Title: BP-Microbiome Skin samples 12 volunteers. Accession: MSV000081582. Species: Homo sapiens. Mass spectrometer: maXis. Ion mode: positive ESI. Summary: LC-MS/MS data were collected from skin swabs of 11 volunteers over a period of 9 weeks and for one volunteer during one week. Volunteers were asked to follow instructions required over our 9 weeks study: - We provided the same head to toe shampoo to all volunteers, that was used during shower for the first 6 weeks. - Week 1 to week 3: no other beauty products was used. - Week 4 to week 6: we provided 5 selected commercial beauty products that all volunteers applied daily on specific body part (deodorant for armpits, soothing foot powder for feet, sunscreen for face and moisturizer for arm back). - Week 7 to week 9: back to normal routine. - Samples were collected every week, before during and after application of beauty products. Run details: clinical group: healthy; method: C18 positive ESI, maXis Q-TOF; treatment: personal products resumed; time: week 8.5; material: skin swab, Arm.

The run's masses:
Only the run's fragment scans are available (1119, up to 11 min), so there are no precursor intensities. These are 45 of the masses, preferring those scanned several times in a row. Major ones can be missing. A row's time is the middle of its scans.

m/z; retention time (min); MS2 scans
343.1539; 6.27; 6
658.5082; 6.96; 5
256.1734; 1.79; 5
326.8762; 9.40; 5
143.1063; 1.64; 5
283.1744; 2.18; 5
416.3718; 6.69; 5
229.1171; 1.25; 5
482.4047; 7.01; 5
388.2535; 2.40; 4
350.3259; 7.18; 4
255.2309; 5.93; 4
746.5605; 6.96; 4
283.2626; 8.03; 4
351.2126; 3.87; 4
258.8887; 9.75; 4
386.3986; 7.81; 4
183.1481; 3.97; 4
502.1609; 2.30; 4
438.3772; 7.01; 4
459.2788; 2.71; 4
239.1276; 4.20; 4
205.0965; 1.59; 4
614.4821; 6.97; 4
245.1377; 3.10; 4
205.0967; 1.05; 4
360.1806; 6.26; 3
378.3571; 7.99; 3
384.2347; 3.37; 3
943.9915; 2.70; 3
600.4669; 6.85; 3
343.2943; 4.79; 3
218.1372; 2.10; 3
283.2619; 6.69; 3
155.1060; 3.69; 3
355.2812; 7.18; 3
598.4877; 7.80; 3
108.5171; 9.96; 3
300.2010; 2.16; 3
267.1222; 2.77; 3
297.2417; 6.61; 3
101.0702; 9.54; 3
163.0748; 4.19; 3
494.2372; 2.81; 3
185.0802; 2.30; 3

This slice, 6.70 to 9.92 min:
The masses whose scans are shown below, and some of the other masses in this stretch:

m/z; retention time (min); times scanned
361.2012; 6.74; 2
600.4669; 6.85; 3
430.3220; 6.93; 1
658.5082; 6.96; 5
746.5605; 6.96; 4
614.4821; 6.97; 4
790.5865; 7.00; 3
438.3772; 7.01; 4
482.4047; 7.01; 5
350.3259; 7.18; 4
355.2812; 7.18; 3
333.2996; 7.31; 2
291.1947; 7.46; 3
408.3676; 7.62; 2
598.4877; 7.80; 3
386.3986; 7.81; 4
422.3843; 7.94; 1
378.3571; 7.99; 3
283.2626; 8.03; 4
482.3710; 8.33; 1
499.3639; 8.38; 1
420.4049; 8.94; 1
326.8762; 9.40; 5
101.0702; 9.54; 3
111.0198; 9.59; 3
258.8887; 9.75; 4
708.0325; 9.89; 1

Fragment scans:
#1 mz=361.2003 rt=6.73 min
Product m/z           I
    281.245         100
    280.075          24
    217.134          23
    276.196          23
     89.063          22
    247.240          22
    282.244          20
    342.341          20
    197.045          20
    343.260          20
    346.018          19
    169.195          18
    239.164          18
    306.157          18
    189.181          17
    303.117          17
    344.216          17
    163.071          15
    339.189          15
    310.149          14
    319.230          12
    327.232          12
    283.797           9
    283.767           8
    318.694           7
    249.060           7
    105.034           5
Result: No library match. Formula: undetermined. Losses from the precursor: SO3 to 281.245. Low-mass fragments fit 169.195 C12H25+.

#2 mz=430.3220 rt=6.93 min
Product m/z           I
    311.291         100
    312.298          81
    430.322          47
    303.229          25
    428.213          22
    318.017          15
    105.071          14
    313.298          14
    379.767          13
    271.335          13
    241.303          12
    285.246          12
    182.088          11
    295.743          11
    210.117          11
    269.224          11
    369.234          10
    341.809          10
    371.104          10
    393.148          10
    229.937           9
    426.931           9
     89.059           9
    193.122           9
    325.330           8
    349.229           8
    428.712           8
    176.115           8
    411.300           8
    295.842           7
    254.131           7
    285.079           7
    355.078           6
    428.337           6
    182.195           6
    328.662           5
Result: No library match. Formula: undetermined. Low-mass fragments fit 105.071 C8H9+, 89.059 C4H9O2+.

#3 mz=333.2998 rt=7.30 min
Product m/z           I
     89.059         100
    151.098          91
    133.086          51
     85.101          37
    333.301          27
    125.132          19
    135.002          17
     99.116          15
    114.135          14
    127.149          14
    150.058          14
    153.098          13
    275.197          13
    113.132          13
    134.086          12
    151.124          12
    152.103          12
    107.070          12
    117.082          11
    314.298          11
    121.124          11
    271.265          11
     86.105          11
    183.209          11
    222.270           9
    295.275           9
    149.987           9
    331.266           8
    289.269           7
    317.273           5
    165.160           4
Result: The ion is C19H41O4+.
Peak assignments: m/z 333.301 C19H41O4+ (precursor); m/z 271.265 C17H35O2+ (C2H6O2 lost); m/z 183.209 C13H27+; m/z 151.098 C6H15O4+; m/z 127.149 C9H19+; m/z 125.132 C9H17+; m/z 113.132 C8H17+; m/z 107.070 C4H11O3+; m/z 99.116 C7H15+; m/z 85.101 C6H13+

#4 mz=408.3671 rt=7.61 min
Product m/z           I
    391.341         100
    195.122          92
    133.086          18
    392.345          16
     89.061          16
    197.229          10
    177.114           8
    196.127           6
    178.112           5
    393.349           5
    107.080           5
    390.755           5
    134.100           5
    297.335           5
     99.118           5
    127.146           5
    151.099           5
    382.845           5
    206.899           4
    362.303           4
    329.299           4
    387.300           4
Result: Ion C22H50NO5+, likely [M+NH4]+ of C22H46O5; structure open.
Peak assignments: m/z 391.341 C22H47O5+ (NH3 lost); m/z 195.122 C8H19O5+; m/z 99.118 C7H15+
Possible structures for C22H46O5 [M+NH4]+ (probability): 2-[2-[2-(2-tetradecoxyethoxy)ethoxy]ethoxy]ethanol, CCCCCCCCCCCCCCOCCOCCOCCOCCO: 0.45; CCCCCCCCCCC(C)CCOCCOCCOCCOCCO (in silico): 0.03; other: 0.52

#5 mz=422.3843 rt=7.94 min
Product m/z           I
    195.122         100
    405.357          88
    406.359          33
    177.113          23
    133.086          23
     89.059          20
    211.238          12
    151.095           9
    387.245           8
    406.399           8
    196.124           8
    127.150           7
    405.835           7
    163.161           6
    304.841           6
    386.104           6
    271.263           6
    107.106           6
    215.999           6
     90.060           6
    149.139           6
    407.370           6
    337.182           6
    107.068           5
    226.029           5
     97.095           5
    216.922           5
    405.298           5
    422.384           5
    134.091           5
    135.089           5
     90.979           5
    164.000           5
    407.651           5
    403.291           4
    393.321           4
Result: Ion C23H52NO5+, likely [M+NH4]+ of C23H48O5; structure open.
Peak assignments: m/z 422.384 C23H52NO5+ (precursor); m/z 405.357 C23H49O5+ (NH3 lost); m/z 195.122 C8H19O5+; m/z 151.095 C6H15O4+
Possible structures for C23H48O5 [M+NH4]+ (probability): 2-[2-[2-(2-pentadecoxyethoxy)ethoxy]ethoxy]ethanol, CCCCCCCCCCCCCCCOCCOCCOCCOCCO: 0.46; CC(C)CCCC(C)CCCC(C)CCOCCOCCOCCOCCO: 0.03; other: 0.51

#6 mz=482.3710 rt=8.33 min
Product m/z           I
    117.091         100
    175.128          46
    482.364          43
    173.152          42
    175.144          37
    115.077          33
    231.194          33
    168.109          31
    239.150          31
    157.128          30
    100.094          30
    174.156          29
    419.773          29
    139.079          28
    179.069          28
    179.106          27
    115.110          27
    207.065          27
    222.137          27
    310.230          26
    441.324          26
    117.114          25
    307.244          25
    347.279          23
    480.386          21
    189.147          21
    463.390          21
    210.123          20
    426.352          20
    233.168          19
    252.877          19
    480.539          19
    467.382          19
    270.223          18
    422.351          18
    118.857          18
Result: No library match. Formula: undetermined. Losses from the precursor: C2H4O2 to 422.351. Low-mass fragments fit 117.114 C4H13N4+.

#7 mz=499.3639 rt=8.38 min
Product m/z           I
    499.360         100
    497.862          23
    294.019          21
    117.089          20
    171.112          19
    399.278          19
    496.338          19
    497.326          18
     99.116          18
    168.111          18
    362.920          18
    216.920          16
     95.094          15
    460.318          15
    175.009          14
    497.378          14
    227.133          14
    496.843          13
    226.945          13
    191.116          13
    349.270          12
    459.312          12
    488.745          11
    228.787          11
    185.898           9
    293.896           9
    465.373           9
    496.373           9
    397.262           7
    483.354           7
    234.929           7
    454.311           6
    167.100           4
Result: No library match. Formula: undetermined. Losses from the precursor: H2S to 465.373. Low-mass fragments fit 99.116 C7H15+.

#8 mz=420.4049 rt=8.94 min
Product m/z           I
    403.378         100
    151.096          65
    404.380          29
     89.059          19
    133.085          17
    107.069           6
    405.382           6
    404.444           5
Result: Ion C24H54NO4+, likely [M+NH4]+ of C24H50O4; structure open.
Peak assignments: m/z 403.378 C24H51O4+ (NH3 lost); m/z 151.096 C6H15O4+; m/z 107.069 C4H11O3+
Possible structures for C24H50O4 [M+NH4]+ (probability): 2-[2-(2-octadecoxyethoxy)ethoxy]ethanol, CCCCCCCCCCCCCCCCCCOCCOCCOCCO: 0.50; CC(C)CCCCCCCCCCCCCCCOCCOCCOCCO (in silico): 0.03; other: 0.47

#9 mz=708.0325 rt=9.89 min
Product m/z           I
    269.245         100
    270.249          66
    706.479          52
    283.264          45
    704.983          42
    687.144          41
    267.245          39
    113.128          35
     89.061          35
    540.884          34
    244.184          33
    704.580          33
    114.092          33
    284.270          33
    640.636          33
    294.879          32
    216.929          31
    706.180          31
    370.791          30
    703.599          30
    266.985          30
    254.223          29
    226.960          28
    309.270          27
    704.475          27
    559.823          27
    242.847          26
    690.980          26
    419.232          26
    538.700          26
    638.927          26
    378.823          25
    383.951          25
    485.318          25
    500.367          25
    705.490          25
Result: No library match. Formula: undetermined. Low-mass fragments fit 114.092 C6H12NO+, 89.061 C4H9O2+. Possible markers: 89.061 (polyethylene glycol unit).

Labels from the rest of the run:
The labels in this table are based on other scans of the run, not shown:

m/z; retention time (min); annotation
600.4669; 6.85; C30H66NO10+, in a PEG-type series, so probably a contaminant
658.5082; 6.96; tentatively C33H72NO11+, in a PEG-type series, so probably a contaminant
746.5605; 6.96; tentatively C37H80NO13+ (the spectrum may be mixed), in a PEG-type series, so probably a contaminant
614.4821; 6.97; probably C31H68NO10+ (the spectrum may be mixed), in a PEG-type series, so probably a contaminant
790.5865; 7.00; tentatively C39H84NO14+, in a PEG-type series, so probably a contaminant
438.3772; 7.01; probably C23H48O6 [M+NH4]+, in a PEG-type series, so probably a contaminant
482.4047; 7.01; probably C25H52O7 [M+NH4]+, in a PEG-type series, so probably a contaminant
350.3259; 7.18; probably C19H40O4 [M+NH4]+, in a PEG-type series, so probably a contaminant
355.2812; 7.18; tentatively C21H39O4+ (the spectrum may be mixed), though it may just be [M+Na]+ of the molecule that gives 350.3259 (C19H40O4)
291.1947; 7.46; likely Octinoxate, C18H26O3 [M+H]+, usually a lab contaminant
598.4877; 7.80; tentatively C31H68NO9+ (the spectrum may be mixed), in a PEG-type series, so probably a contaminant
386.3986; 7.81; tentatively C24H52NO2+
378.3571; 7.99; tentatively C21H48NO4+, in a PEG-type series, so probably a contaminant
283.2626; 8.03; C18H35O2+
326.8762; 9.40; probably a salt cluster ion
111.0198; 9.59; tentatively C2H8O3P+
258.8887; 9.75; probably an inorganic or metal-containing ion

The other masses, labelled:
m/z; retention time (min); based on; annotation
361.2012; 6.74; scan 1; unassigned
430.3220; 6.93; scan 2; unassigned
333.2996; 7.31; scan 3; C19H41O4+, in a PEG-type series, so probably a contaminant
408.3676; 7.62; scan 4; probably C22H46O5 [M+NH4]+
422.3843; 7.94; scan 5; probably C23H48O5 [M+NH4]+, in a PEG-type series, so probably a contaminant
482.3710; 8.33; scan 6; unassigned
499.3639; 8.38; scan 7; unassigned
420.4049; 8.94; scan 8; probably C24H50O4 [M+NH4]+
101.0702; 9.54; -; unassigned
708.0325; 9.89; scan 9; unassigned